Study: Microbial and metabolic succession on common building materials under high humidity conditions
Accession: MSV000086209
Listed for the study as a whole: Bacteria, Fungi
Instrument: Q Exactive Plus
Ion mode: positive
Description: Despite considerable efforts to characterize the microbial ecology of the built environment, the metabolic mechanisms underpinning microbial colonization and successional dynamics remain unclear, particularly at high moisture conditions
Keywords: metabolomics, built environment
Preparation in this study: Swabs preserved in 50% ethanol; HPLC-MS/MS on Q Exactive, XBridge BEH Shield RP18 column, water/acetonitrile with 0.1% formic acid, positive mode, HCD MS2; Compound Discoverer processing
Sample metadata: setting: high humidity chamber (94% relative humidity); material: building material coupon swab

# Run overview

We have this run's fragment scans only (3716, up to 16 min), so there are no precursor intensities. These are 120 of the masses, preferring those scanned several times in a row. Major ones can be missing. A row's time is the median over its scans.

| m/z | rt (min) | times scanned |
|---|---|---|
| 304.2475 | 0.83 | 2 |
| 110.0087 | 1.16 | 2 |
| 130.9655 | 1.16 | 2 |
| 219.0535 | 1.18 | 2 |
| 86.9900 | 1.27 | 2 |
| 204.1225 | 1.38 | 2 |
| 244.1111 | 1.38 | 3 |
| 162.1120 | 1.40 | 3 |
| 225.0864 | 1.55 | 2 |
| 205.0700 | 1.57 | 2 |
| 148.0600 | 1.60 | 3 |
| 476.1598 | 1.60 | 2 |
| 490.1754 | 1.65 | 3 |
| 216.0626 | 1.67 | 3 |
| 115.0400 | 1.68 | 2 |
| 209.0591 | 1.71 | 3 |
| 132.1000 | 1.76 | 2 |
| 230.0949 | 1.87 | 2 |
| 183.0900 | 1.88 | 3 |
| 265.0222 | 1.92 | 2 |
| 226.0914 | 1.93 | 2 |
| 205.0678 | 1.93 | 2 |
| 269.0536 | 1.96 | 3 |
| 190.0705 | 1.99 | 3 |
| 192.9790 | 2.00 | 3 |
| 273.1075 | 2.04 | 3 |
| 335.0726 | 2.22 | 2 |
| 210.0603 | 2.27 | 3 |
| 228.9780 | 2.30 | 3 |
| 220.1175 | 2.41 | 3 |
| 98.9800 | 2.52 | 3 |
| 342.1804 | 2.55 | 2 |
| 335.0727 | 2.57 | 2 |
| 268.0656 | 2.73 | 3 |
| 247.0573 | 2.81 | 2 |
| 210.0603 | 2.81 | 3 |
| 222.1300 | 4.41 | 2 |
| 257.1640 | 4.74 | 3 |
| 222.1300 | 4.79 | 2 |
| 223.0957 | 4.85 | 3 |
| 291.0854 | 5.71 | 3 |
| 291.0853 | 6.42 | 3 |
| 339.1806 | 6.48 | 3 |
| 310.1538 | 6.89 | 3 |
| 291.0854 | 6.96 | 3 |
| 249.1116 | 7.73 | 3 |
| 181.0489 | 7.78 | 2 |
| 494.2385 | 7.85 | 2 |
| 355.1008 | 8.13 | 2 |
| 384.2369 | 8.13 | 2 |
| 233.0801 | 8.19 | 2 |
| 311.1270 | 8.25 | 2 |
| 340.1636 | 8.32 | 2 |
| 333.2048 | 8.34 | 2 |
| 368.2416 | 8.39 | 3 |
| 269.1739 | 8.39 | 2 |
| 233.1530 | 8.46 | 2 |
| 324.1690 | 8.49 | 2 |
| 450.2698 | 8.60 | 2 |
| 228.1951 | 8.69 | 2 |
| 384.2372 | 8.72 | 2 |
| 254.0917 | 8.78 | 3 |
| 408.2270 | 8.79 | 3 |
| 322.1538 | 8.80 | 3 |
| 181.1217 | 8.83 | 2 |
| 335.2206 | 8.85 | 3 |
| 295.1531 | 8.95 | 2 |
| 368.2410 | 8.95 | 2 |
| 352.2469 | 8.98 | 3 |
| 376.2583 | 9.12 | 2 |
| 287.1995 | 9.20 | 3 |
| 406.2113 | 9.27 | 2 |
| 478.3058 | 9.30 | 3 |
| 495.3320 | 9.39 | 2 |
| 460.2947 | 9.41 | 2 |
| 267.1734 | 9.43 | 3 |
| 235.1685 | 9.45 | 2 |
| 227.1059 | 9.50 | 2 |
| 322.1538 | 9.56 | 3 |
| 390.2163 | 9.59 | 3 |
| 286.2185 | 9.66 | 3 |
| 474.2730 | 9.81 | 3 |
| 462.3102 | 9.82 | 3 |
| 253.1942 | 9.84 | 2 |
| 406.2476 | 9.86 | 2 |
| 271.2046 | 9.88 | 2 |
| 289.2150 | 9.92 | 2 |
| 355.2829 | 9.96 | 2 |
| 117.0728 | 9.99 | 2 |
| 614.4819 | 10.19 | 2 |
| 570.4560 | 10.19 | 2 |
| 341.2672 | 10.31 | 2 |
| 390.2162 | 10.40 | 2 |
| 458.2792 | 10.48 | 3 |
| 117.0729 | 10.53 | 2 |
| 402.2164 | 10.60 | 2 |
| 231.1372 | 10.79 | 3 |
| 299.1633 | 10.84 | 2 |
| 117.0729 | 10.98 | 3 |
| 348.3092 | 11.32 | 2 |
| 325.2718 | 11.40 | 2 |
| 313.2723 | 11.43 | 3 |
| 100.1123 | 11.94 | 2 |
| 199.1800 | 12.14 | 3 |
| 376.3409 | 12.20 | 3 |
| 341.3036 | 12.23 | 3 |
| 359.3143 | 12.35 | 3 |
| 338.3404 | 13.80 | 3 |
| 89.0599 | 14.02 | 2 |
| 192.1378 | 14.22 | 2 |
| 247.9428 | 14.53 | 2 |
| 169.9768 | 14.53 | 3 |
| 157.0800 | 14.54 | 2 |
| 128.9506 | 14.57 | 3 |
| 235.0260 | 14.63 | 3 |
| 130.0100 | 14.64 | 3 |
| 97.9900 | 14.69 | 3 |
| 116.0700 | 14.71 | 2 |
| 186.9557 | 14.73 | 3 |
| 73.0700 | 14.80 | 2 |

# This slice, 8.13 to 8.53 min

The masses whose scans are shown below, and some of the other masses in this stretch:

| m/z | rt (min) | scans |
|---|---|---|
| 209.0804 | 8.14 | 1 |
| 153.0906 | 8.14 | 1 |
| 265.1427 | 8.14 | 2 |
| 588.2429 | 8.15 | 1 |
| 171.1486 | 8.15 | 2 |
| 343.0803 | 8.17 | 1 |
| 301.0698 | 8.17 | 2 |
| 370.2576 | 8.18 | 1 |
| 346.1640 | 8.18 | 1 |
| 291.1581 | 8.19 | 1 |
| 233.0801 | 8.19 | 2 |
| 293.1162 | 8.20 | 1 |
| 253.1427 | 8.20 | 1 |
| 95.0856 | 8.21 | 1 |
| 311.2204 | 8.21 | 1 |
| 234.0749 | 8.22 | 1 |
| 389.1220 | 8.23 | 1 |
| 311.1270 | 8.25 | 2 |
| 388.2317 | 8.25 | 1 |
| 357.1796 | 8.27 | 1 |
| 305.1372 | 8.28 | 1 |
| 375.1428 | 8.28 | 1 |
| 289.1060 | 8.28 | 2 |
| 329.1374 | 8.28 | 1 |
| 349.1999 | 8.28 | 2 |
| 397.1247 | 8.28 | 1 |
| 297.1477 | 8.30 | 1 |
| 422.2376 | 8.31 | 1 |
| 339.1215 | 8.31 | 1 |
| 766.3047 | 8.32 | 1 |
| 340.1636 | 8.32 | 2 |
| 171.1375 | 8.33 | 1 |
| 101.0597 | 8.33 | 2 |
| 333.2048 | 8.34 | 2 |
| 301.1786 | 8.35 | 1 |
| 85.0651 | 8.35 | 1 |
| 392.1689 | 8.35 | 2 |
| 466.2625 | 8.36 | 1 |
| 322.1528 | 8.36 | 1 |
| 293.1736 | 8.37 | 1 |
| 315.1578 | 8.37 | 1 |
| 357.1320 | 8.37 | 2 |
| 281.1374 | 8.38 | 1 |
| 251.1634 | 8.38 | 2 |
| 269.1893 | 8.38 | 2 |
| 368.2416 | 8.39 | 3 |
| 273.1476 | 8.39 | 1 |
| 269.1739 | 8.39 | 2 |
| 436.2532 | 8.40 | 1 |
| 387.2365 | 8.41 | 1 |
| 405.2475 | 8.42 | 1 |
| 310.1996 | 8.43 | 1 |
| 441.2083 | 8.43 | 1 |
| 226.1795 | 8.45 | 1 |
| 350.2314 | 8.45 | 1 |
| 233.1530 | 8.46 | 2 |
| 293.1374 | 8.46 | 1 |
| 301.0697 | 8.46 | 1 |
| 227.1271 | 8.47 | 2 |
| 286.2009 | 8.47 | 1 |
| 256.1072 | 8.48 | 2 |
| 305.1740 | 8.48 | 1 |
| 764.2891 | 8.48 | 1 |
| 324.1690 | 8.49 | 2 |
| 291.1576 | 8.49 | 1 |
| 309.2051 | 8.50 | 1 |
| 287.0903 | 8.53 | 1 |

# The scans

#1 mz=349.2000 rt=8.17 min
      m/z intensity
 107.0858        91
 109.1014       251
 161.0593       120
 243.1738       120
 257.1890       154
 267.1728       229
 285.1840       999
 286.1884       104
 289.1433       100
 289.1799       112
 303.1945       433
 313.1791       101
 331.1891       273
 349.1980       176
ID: Ion C20H29O5+, likely [M+H]+ of C20H28O5; structure open. Confidence 0.96.
Fragment ions: 349.1980 = C20H29O5+ (precursor) | 331.1891 = C20H27O4+ loss of H2O | 313.1791 = C20H25O3+ loss of 2 H2O | 303.1945 = C19H27O3+ loss of CH2O2 | 289.1799 = C18H25O3+ loss of C2H4O2 | 289.1433 = C17H21O4+ loss of C3H8O | 285.1840 = C19H25O2+ loss of CH2O2 + H2O | 267.1728 = C19H23O+ | 257.1890 = C18H25O+ loss of C2H4O4 | 243.1738 = C17H23O+ | 161.0593 = C10H9O2+ | 109.1014 = C8H13+ | 107.0858 = C8H11+

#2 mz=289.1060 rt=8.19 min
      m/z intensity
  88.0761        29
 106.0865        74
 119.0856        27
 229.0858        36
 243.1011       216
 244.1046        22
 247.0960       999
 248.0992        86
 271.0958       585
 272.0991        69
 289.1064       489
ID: Ion C16H17O5+, likely [M+H]+ of C16H16O5; structure open. Confidence 0.97.
Fragment ions: 289.1064 = C16H17O5+ (precursor) | 271.0958 = C16H15O4+ loss of H2O | 247.0960 = C14H15O4+ loss of C2H2O | 243.1011 = C15H15O3+ loss of CH2O2
Structure candidates for C16H16O5 [M+H]+, most likely first: COc1cc(O)cc2cc3c(c(O)c12)C(=O)CC(C)(O)C3, p=7% | Torosachrysone, COc1cc(O)c2c(O)c3c(cc2c1)CC(C)(O)CC3=O, p=4% | other, p=89%

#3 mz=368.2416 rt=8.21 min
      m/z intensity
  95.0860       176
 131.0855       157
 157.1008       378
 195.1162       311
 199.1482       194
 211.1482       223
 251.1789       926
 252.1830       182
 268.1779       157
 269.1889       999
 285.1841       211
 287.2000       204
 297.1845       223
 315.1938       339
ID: Ion C20H34NO5+, likely [M+NH4]+ of C20H30O5; structure open. Confidence 0.98.
Fragment ions: 315.1938 = C20H27O3+ loss of 2 H2O + NH3 | 297.1845 = C20H25O2+ | 287.2000 = C19H27O2+ | 285.1841 = C19H25O2+ | 269.1889 = C19H25O+ | 251.1789 = C19H23+ | 199.1482 = C15H19+ | 195.1162 = C15H15+ | 157.1008 = C12H13+ | 131.0855 = C10H11+ | 95.0860 = C7H11+

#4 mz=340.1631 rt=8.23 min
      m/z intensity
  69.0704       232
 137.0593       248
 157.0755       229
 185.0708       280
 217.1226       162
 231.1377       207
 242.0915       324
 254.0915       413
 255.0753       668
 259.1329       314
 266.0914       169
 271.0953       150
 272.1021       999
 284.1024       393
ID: Ion C19H22N3O3+, likely [M+H]+ of C19H21N3O3; structure open. Confidence 0.95. Class: Carboxylic acids and derivatives.
Fragment ions: 284.1024 = C15H14N3O3+ loss of C4H8 | 272.1021 = C14H14N3O3+ loss of C5H8 | 271.0953 = C14H13N3O3+• | 266.0914 = C15H12N3O2+ loss of C4H10O | 259.1329 = C16H19O3+ loss of C3H3N3 | 255.0753 = C14H11N2O3+ loss of C5H11N | 254.0915 = C14H12N3O2+ loss of C5H10O | 242.0915 = C13H12N3O2+ loss of C6H10O | 231.1377 = C15H19O2+ | 217.1226 = C14H17O2+ | 185.0708 = C11H9N2O+ | 157.0755 = C10H9N2+ | 137.0593 = C8H9O2+ | 69.0704 = C5H9+
Structure candidates for C19H21N3O3 [M+H]+, most likely first: Cristatumin A, C=CC(C)(C)c1[nH]c2ccccc2c1C=C1NC(=O)C(CO)NC1=O, p=34% | C=CC(C)(C)c1[nH]c2ccccc2c1C=C1NC(=O)C(C)(O)NC1=O, p=5% | CC(C)=CCn1cc(C=C2NC(=O)C(CO)NC2=O)c2ccccc21 (in silico), p=3% | other, p=58%

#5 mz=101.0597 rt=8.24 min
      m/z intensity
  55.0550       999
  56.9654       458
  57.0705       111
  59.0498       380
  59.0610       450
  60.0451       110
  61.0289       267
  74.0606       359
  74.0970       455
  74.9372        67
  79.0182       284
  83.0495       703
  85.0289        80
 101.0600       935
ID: Ion C5H9O2+, likely [M+H]+ of C5H8O2; structure open. Confidence 0.94.
Fragment ions: 101.0600 = C5H9O2+ (precursor) | 85.0289 = C4H5O2+ loss of CH4 | 83.0495 = C5H7O+ loss of H2O | 61.0289 = C2H5O2+ loss of C3H4 | 59.0498 = C3H7O+ loss of C2H2O | 57.0705 = C4H9+ loss of CO2 | 55.0550 = C4H7+ loss of CH2O2
Structure candidates for C5H8O2 [M+H]+, most likely first: Acetylacetone, CC(=O)CC(C)=O, p=21% | Gamma-Valerolactone, CC1CCC(=O)O1, p=4% | 3,3-Dimethylacrylic acid, CC(C)=CC(=O)O, p=4% | Glutaraldehyde, O=CCCCC=O, p=4% | Tiglic acid, CC=C(C)C(=O)O, p=3% | other, p=64%

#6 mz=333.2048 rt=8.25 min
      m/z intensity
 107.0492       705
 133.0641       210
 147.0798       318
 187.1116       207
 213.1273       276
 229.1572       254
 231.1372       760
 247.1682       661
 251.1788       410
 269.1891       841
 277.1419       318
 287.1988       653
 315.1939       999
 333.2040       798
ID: Elutes with scan 3, and the two masses fit one molecule, C20H30O5, as [M+NH4]+ there and [M+H-H2O]+ here. That would make the ion C20H29O4+.
Fragment ions: 333.2040 = C20H29O4+ (precursor) | 315.1939 = C20H27O3+ loss of H2O | 277.1419 = C16H21O4+ loss of C4H8 | 269.1891 = C19H25O+ loss of CH2O2 + H2O | 251.1788 = C19H23+ | 247.1682 = C16H23O2+ loss of C4H6O2 | 231.1372 = C15H19O2+ | 213.1273 = C15H17O+ | 187.1116 = C13H15O+ | 147.0798 = C10H11O+ | 133.0641 = C9H9O+ | 107.0492 = C7H7O+

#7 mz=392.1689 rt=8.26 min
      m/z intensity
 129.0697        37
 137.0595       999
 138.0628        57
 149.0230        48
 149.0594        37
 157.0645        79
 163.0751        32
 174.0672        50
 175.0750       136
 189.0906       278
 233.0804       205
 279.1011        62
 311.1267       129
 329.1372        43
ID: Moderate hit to Nortrachelogenin, COc1cc(CC2COC(=O)C2(O)Cc2ccc(O)c(OC)c2)ccc1O; C20H22O7 as [M+NH4]+. The formula is firmer than the structure.
Fragment ions: 329.1372 = C19H21O5+ loss of CH5NO2 | 311.1267 = C19H19O4+ | 279.1011 = C18H15O3+ | 233.0804 = C13H13O4+ | 189.0906 = C12H13O2+ | 175.0750 = C11H11O2+ | 163.0751 = C10H11O2+ | 157.0645 = C11H9O+ | 149.0594 = C9H9O2+ | 137.0595 = C8H9O2+ | 129.0697 = C10H9+

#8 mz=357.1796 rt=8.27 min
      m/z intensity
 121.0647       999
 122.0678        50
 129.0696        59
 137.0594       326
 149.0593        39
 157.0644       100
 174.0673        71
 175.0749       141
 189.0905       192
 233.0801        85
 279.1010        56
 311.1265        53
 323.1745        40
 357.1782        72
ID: Ion C20H25N2O4+, likely [M+H]+ of C20H24N2O4; structure open. Confidence 0.83.
Fragment ions: 357.1782 = C20H25N2O4+ (precursor) | 311.1265 = C19H19O4+ loss of CH6N2 | 279.1010 = C18H15O3+ | 233.0801 = C13H13O4+ | 189.0905 = C12H13O2+ | 175.0749 = C11H11O2+ | 157.0644 = C11H9O+ | 137.0594 = C8H9O2+ | 129.0696 = C10H9+ | 121.0647 = C8H9O+

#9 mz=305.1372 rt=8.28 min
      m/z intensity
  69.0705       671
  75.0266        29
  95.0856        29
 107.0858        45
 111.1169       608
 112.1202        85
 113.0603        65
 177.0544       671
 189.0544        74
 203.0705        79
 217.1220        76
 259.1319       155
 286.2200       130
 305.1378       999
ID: Ion C17H21O5+, likely [M+H]+ of C17H20O5; structure open. Confidence 0.93.
Fragment ions: 305.1378 = C17H21O5+ (precursor) | 259.1319 = C16H19O3+ loss of CH2O2 | 217.1220 = C14H17O2+ loss of C3H4O3 | 203.0705 = C12H11O3+ | 189.0544 = C11H9O3+ | 177.0544 = C10H9O3+ | 113.0603 = C6H9O2+ | 111.1169 = C8H15+ | 107.0858 = C8H11+ | 95.0856 = C7H11+ | 69.0705 = C5H9+
Structure candidates for C17H20O5 [M+H]+, most likely first: CC1(C(=O)O)CCCC2(C)c3ccc(O)c(O)c3C(=O)CC12 (in silico), p=13% | other, p=87%

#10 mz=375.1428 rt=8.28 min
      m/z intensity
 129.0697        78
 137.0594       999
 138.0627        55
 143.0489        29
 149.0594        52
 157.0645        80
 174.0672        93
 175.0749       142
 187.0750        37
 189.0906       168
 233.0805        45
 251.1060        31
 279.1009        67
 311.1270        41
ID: Elutes with scan 7, and the two masses fit one molecule, C20H22O7, as [M+NH4]+ there and [M+H]+ here. Tentative: Nortrachelogenin (C20H22O7, [M+H]+), c1(CC2(O)C(=O)OCC2Cc2ccc(O)c(OC)c2)ccc(O)c(OC)c1, or a close isomer.
Fragment ions: 311.1270 = C19H19O4+ loss of CH2O2 + H2O | 279.1009 = C18H15O3+ | 251.1060 = C17H15O2+ | 233.0805 = C13H13O4+ | 189.0906 = C12H13O2+ | 187.0750 = C12H11O2+ | 175.0749 = C11H11O2+ | 157.0645 = C11H9O+ | 149.0594 = C9H9O2+ | 143.0489 = C10H7O+ | 137.0594 = C8H9O2+ | 129.0697 = C10H9+

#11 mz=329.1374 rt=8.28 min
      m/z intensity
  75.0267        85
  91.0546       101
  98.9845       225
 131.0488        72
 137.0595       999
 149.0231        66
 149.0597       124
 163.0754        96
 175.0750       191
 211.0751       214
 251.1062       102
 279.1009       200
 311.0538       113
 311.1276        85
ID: Tentative composition C19H21O5+. Confidence 0.85.
Fragment ions: 311.1276 = C19H19O4+ loss of H2O | 279.1009 = C18H15O3+ | 251.1062 = C17H15O2+ loss of C2H6O3 | 211.0751 = C14H11O2+ | 175.0750 = C11H11O2+ | 163.0754 = C10H11O2+ | 149.0597 = C9H9O2+ | 149.0231 = C8H5O3+ | 137.0595 = C8H9O2+ | 131.0488 = C9H7O+ | 91.0546 = C7H7+

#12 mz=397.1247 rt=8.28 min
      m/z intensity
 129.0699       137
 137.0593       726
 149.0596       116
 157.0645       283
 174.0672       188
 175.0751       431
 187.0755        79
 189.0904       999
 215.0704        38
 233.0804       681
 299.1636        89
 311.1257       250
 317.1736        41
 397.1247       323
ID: Elutes with scan 7, and the two masses fit one molecule, C20H22O7, as [M+NH4]+ there and [M+Na]+ here. That would make the ion C20H22NaO7+.
Fragment ions: 397.1247 = C20H22NaO7+ (precursor) | 311.1257 = C17H20NaO4+ loss of C3H2O3 | 233.0804 = C13H13O4+ | 189.0904 = C12H13O2+ | 187.0755 = C12H11O2+ | 175.0751 = C11H11O2+ | 174.0672 = C11H10O2+• | 157.0645 = C11H9O+ | 149.0596 = C9H9O2+ | 137.0593 = C8H9O2+ | 129.0699 = C10H9+
Structure candidates for C20H22O7 [M+Na]+, most likely first: Nortrachelogenin, COc1cc(CC2COC(=O)C2(O)Cc2ccc(O)c(OC)c2)ccc1O, p=33% | Hydroxymatairesinol, COc1cc(CC2C(=O)OCC2C(O)c2ccc(O)c(OC)c2)ccc1O, p=3% | other, p=64%

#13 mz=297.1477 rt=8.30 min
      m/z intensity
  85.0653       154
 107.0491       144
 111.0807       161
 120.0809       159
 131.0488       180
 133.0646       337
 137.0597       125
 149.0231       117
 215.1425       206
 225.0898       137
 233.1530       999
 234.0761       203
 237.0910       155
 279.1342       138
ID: The ion is best explained as C19H21O3+.
Fragment ions: 237.0910 = C16H13O2+ loss of C3H8O | 225.0898 = C15H13O2+ loss of C4H8O | 215.1425 = C15H19O+ loss of C4H2O2 | 149.0231 = C8H5O3+ | 137.0597 = C8H9O2+ | 133.0646 = C9H9O+ | 131.0488 = C9H7O+ | 111.0807 = C7H11O+ | 107.0491 = C7H7O+ | 85.0653 = C5H9O+

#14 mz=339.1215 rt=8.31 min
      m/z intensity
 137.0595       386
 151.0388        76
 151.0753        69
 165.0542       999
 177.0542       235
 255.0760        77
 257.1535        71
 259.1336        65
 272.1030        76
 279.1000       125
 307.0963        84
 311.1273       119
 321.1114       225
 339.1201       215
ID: Composition C20H19O5+; not identified further. Confidence 1.00.
Fragment ions: 339.1201 = C20H19O5+ (precursor) | 321.1114 = C20H17O4+ loss of H2O | 311.1273 = C19H19O4+ loss of CO | 307.0963 = C19H15O4+ loss of CH4O | 279.1000 = C18H15O3+ loss of C2H4O2 | 177.0542 = C10H9O3+ | 165.0542 = C9H9O3+ | 151.0753 = C9H11O2+ | 151.0388 = C8H7O3+ | 137.0595 = C8H9O2+

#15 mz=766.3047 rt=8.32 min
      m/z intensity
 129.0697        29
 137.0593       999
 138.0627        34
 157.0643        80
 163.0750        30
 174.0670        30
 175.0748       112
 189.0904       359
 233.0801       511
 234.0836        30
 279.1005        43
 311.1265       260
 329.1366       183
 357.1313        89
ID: Appears at about the same time as scan 7, and the two masses fit one molecule, C20H22O7, as [M+NH4]+ there and [2M+NH4]+ here. [2M+NH4]+ of C20H22O7; probably Nortrachelogenin, COc1cc(CC2COC(=O)C2(O)Cc2ccc(O)c(OC)c2)ccc1O or a near isomer. This ion alone may not settle the call. Confidence 0.75.
Fragment ions: 357.1313 = C20H21O6+ | 329.1366 = C19H21O5+ | 311.1265 = C19H19O4+ | 279.1005 = C18H15O3+ | 233.0801 = C13H13O4+ | 189.0904 = C12H13O2+ | 175.0748 = C11H11O2+ | 157.0643 = C11H9O+ | 137.0593 = C8H9O2+

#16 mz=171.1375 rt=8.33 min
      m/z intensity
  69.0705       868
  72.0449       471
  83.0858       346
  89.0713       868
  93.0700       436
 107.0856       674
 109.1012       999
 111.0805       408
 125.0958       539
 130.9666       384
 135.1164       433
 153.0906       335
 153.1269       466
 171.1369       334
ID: Composition C10H19O2+; not identified further. Confidence 0.92.
Fragment ions: 171.1369 = C10H19O2+ (precursor) | 153.1269 = C10H17O+ loss of H2O | 135.1164 = C10H15+ loss of 2 H2O | 125.0958 = C8H13O+ loss of C2H6O | 111.0805 = C7H11O+ loss of C3H8O | 109.1012 = C8H13+ loss of C2H6O2 | 107.0856 = C8H11+ | 93.0700 = C7H9+ | 83.0858 = C6H11+ loss of C4H8O2 | 69.0705 = C5H9+

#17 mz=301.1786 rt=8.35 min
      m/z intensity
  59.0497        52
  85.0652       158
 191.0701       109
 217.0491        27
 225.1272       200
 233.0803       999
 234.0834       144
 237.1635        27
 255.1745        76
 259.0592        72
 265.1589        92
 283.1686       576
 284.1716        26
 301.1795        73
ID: Composition C19H25O3+; not identified further.

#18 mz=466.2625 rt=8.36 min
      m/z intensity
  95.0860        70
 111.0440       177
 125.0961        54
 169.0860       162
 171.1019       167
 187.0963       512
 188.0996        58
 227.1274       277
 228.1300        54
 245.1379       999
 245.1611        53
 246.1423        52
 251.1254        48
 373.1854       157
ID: Ion C21H40NO10+, likely [M+NH4]+ of C21H36O10; structure open. Confidence 0.92.
Fragment ions: 373.1854 = C18H29O8+ | 245.1379 = C12H21O5+ | 227.1274 = C12H19O4+ | 187.0963 = C9H15O4+ | 171.1019 = C9H15O3+ | 169.0860 = C9H13O3+ | 125.0961 = C8H13O+ | 111.0440 = C6H7O2+ | 95.0860 = C7H11+
Structure candidates for C21H36O10 [M+NH4]+, most likely first: CC(O)COC(=O)CCCCC(=O)OCC(C)OC(=O)CCCCC(=O)OCC(C)O (in silico), p=6% | CC(COC(=O)CCCCC(=O)O)OCC(C)OCC(C)OC(=O)CCCCC(=O)O, p=4% | other, p=90%

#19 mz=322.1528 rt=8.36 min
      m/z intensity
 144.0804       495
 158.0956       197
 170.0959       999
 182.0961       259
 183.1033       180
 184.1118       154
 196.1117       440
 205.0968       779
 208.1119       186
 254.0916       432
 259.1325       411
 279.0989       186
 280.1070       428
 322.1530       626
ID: Composition C19H20N3O2+; not identified further. Confidence 0.98.
Fragment ions: 322.1530 = C19H20N3O2+ (precursor) | 280.1070 = C16H14N3O2+ loss of C3H6 | 279.0989 = C16H13N3O2+• | 259.1325 = C14H17N3O2+• | 254.0916 = C14H12N3O2+ loss of C5H8 | 208.1119 = C15H14N+ | 205.0968 = C11H13N2O2+ | 196.1117 = C14H14N+ | 184.1118 = C13H14N+ | 183.1033 = C13H13N+• | 182.0961 = C13H12N+ | 170.0959 = C12H12N+ | 158.0956 = C11H12N+ | 144.0804 = C10H10N+

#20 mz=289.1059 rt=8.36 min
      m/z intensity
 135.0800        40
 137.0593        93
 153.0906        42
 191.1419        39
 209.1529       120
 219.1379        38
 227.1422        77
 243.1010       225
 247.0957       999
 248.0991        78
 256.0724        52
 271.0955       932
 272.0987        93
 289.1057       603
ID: Ion C16H17O5+, likely [M+H]+ of C16H16O5; structure open. Confidence 0.94.
Fragment ions: 289.1057 = C16H17O5+ (precursor) | 271.0955 = C16H15O4+ loss of H2O | 247.0957 = C14H15O4+ loss of C2H2O | 243.1010 = C15H15O3+ loss of CH2O2 | 153.0906 = C9H13O2+ | 137.0593 = C8H9O2+
Structure candidates for C16H16O5 [M+H]+, most likely first: COc1cc(O)cc2cc3c(c(O)c12)C(=O)CC(C)(O)C3, p=6% | Torosachrysone, COc1cc(O)c2c(O)c3c(cc2c1)CC(C)(O)CC3=O, p=4% | other, p=90%

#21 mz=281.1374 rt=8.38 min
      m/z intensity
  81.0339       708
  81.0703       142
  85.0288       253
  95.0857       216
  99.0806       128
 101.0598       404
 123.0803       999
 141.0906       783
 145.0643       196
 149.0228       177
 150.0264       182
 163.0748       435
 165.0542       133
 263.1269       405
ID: Formula only (level 4): C15H20O5, [M+H]+.
Fragment ions: 263.1269 = C15H19O4+ loss of H2O | 165.0542 = C9H9O3+ | 163.0748 = C10H11O2+ | 149.0228 = C8H5O3+ | 145.0643 = C10H9O+ | 141.0906 = C8H13O2+ | 123.0803 = C8H11O+ | 101.0598 = C5H9O2+ | 99.0806 = C6H11O+ | 95.0857 = C7H11+ | 85.0288 = C4H5O2+ | 81.0703 = C6H9+ | 81.0339 = C5H5O+

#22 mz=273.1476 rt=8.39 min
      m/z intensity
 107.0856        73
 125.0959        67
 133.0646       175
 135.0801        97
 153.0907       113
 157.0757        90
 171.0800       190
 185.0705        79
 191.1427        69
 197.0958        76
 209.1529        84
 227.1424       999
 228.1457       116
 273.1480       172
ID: Composition C17H21O3+; not identified further. Confidence 1.00.
Fragment ions: 273.1480 = C17H21O3+ (precursor) | 227.1424 = C16H19O+ loss of CH2O2 | 197.0958 = C14H13O+ loss of C3H8O2 | 191.1427 = C13H19O+ loss of C4H2O2 | 171.0800 = C12H11O+ | 153.0907 = C9H13O2+ | 135.0801 = C9H11O+ | 133.0646 = C9H9O+ | 125.0959 = C8H13O+ | 107.0856 = C8H11+

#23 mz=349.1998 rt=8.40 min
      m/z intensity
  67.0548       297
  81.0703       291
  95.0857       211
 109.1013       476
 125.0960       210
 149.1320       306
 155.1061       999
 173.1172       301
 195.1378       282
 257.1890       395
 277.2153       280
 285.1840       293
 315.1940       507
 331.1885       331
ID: Composition C20H29O5+; not identified further. Confidence 1.00.
Fragment ions: 331.1885 = C20H27O4+ loss of H2O | 285.1840 = C19H25O2+ loss of CH2O2 + H2O | 277.2153 = C18H29O2+ loss of C2O3 | 257.1890 = C18H25O+ loss of C2H4O4 | 195.1378 = C12H19O2+ | 173.1172 = C9H17O3+ | 155.1061 = C9H15O2+ | 149.1320 = C11H17+ | 125.0960 = C8H13O+ | 109.1013 = C8H13+ | 95.0857 = C7H11+ | 81.0703 = C6H9+ | 67.0548 = C5H7+

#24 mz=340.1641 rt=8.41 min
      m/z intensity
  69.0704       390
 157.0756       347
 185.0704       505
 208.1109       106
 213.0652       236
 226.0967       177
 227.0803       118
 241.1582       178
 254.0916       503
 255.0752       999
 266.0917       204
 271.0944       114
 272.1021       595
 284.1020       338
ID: Ion C19H22N3O3+, likely [M+H]+ of C19H21N3O3; structure open. Confidence 0.96.
Fragment ions: 284.1020 = C15H14N3O3+ loss of C4H8 | 272.1021 = C14H14N3O3+ loss of C5H8 | 271.0944 = C14H13N3O3+• | 266.0917 = C15H12N3O2+ loss of C4H10O | 255.0752 = C14H11N2O3+ loss of C5H11N | 254.0916 = C14H12N3O2+ loss of C5H10O | 241.1582 = C17H21O+ loss of C2HN3O2 | 227.0803 = C13H11N2O2+ | 226.0967 = C13H12N3O+ | 213.0652 = C12H9N2O2+ | 208.1109 = C15H14N+ | 185.0704 = C11H9N2O+ | 157.0756 = C10H9N2+ | 69.0704 = C5H9+
Structure candidates for C19H21N3O3 [M+H]+, most likely first: C=CC(C)(C)c1[nH]c2ccccc2c1C=C1NC(=O)C(C)(O)NC1=O, p=16% | Cristatumin A, C=CC(C)(C)c1[nH]c2ccccc2c1C=C1NC(=O)C(CO)NC1=O, p=6% | other, p=78%

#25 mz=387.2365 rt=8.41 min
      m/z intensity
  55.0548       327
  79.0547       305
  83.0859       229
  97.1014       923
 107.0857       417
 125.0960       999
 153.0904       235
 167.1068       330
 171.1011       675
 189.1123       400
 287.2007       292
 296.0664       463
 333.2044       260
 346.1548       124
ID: Composition C20H35O7+; not identified further. Confidence 0.99.
Fragment ions: 333.2044 = C20H29O4+ loss of 3 H2O | 287.2007 = C19H27O2+ | 189.1123 = C9H17O4+ | 171.1011 = C9H15O3+ | 167.1068 = C10H15O2+ | 153.0904 = C9H13O2+ | 125.0960 = C8H13O+ | 107.0857 = C8H11+ | 97.1014 = C7H13+ | 83.0859 = C6H11+ | 79.0547 = C6H7+ | 55.0548 = C4H7+

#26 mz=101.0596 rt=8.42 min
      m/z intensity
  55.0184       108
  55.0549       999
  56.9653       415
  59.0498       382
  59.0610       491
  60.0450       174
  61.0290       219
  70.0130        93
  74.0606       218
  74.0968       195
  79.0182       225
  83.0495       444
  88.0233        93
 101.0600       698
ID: Composition C5H9O2+; not identified further. Possibly formed in the source. Confidence 0.97.
Fragment ions: 101.0600 = C5H9O2+ (precursor) | 83.0495 = C5H7O+ loss of H2O | 61.0290 = C2H5O2+ loss of C3H4 | 59.0498 = C3H7O+ loss of C2H2O | 55.0549 = C4H7+ loss of CH2O2 | 55.0184 = C3H3O+ loss of C2H6O

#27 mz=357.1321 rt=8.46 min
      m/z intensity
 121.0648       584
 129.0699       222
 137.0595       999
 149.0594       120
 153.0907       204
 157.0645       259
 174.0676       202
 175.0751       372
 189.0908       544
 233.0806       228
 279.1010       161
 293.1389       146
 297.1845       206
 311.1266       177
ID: Appears at about the same time as scan 15, and together they fit one molecule, C20H22O7, as [2M+NH4]+ there and [M+H-H2O]+ here. The ion is then C20H21O6+.
Fragment ions: 311.1266 = C19H19O4+ loss of CH2O2 | 279.1010 = C18H15O3+ loss of C2H6O3 | 233.0806 = C13H13O4+ | 189.0908 = C12H13O2+ | 175.0751 = C11H11O2+ | 174.0676 = C11H10O2+• | 157.0645 = C11H9O+ | 153.0907 = C9H13O2+ | 149.0594 = C9H9O2+ | 137.0595 = C8H9O2+ | 129.0699 = C10H9+ | 121.0648 = C8H9O+

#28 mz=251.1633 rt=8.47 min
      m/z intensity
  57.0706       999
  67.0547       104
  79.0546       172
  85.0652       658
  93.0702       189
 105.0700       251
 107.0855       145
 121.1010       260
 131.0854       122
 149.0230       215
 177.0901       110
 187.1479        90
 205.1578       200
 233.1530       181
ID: Composition C15H23O3+; not identified further. Confidence 1.00.
Fragment ions: 233.1530 = C15H21O2+ loss of H2O | 205.1578 = C14H21O+ loss of CH2O2 | 187.1479 = C14H19+ loss of CH2O2 + H2O | 177.0901 = C11H13O2+ loss of C4H10O | 131.0854 = C10H11+ | 121.1010 = C9H13+ | 107.0855 = C8H11+ | 105.0700 = C8H9+ | 93.0702 = C7H9+ | 85.0652 = C5H9O+ | 79.0546 = C6H7+ | 67.0547 = C5H7+ | 57.0706 = C4H9+

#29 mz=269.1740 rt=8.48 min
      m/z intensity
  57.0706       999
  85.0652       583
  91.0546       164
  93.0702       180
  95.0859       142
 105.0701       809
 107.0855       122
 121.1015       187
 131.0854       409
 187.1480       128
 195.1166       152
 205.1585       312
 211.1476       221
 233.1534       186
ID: Composition C15H25O4+; not identified further. Confidence 1.00.
Fragment ions: 233.1534 = C15H21O2+ loss of 2 H2O | 205.1585 = C14H21O+ loss of CH2O2 + H2O | 187.1480 = C14H19+ | 131.0854 = C10H11+ | 121.1015 = C9H13+ | 107.0855 = C8H11+ | 105.0701 = C8H9+ | 95.0859 = C7H11+ | 93.0702 = C7H9+ | 91.0546 = C7H7+ | 85.0652 = C5H9O+ | 57.0706 = C4H9+

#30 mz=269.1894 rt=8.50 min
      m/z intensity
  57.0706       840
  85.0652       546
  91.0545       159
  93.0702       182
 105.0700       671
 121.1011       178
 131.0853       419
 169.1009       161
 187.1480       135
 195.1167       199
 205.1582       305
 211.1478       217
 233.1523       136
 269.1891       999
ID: Composition C19H25O+; not identified further. Confidence 0.99.
Fragment ions: 269.1891 = C19H25O+ (precursor) | 211.1478 = C16H19+ loss of C3H6O | 205.1582 = C14H21O+ loss of C5H4 | 195.1167 = C15H15+ loss of C4H10O | 187.1480 = C14H19+ loss of C5H6O | 169.1009 = C13H13+ | 131.0853 = C10H11+ | 121.1011 = C9H13+ | 105.0700 = C8H9+ | 93.0702 = C7H9+ | 91.0545 = C7H7+ | 85.0652 = C5H9O+ | 57.0706 = C4H9+

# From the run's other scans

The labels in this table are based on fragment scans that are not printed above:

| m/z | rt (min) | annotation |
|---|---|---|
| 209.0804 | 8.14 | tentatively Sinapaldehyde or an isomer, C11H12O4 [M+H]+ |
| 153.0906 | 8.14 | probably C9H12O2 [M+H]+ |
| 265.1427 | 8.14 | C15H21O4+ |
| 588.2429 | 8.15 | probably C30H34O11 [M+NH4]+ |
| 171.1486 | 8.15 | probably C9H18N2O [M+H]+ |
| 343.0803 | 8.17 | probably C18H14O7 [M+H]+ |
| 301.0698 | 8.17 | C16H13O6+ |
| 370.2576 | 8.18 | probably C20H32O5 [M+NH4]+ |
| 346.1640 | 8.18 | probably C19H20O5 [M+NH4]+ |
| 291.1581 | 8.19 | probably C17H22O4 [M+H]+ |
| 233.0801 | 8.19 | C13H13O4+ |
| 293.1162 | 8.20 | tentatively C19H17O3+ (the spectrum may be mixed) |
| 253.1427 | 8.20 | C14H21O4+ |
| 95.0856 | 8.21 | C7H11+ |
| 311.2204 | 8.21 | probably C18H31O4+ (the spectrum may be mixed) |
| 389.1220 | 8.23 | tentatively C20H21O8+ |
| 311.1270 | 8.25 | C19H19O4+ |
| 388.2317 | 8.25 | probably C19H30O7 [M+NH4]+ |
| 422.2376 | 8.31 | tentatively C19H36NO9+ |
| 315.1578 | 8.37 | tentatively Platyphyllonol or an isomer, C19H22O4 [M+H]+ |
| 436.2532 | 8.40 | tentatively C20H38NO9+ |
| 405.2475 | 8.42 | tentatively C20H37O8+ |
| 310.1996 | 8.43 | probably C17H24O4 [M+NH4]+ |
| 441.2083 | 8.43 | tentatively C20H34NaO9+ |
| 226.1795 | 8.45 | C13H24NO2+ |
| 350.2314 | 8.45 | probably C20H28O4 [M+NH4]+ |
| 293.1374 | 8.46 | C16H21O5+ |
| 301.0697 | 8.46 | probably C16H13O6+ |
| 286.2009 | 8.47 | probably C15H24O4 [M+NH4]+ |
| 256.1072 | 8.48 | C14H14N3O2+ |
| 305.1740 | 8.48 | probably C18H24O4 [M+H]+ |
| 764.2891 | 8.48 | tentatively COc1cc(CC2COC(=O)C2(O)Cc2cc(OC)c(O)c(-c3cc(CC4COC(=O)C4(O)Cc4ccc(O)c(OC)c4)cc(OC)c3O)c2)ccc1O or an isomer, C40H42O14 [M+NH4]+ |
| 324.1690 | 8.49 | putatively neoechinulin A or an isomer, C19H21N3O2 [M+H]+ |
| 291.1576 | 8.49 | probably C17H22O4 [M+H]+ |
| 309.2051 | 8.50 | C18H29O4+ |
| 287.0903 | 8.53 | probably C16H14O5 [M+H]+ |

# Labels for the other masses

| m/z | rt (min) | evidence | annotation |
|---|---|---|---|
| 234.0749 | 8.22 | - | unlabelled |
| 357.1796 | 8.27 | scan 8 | probably C20H24N2O4 [M+H]+ |
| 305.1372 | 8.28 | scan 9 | probably C17H20O5 [M+H]+ |
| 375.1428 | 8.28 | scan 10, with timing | probably [M+H]+ of the molecule that gives 766.3047 (likely Nortrachelogenin or an isomer) |
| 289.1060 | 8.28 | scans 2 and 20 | probably C16H16O5 [M+H]+ |
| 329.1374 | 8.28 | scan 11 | tentatively C19H21O5+ |
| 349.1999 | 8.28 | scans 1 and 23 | probably C20H28O5 [M+H]+ |
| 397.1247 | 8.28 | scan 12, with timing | probably [M+Na]+ of the molecule that gives 766.3047 (likely Nortrachelogenin or an isomer) |
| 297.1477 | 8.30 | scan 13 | C19H21O3+ |
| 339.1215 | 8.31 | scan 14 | C20H19O5+ |
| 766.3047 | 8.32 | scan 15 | likely Nortrachelogenin or an isomer, C20H22O7 [2M+NH4]+ |
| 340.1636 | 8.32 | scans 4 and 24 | probably C19H21N3O3 [M+H]+ |
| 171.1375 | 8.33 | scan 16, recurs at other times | C10H19O2+ (perhaps background, or a peak's tail) |
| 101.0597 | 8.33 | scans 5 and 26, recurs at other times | probably C5H8O2 [M+H]+ (perhaps background, or a peak's tail) |
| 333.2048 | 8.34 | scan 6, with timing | probably [M+H-H2O]+ of the molecule that gives 368.2416 (C20H30O5) |
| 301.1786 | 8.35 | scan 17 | probably C19H25O3+ |
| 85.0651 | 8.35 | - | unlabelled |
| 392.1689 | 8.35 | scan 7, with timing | probably [M+NH4]+ of the molecule that gives 766.3047 (likely Nortrachelogenin or an isomer) |
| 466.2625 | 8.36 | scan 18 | probably C21H36O10 [M+NH4]+ |
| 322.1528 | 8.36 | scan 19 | C19H20N3O2+ |
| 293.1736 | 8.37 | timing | probably [M+H]+ of the molecule that gives 310.1996 (C17H24O4) |
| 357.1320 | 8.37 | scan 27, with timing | probably [M+H-H2O]+ of the molecule that gives 766.3047 (likely Nortrachelogenin or an isomer) |
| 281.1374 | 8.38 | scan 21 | probably C15H20O5 [M+H]+ |
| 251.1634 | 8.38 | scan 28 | C15H23O3+ |
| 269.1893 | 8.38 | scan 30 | C19H25O+ |
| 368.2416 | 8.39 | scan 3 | probably C20H30O5 [M+NH4]+ |
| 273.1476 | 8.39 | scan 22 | C17H21O3+ |
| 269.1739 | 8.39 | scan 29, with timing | probably [M+H]+ of the molecule that gives 286.2009 (C15H24O4) |
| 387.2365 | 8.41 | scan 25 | C20H35O7+ |
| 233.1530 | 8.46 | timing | probably [M+H-2H2O]+ of the molecule that gives 286.2009 (C15H24O4) |
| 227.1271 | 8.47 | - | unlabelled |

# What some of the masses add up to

- At 8.32 min, 5 masses probably come from one molecule, likely Nortrachelogenin or an isomer (C20H22O7): 766.3047 [2M+NH4]+, 375.1428 [M+H]+, 397.1247 [M+Na]+, 392.1689 [M+NH4]+ and 357.1320 [M+H-H2O]+.
- At 8.39 min, 2 masses probably come from one molecule, C20H30O5: 368.2416 [M+NH4]+ and 333.2048 [M+H-H2O]+.
- At 8.43 min, 2 masses probably come from one molecule, C17H24O4: 310.1996 [M+NH4]+ and 293.1736 [M+H]+.
- At 8.47 min, 3 masses probably come from one molecule, C15H24O4: 286.2009 [M+NH4]+, 269.1739 [M+H]+ and 233.1530 [M+H-2H2O]+.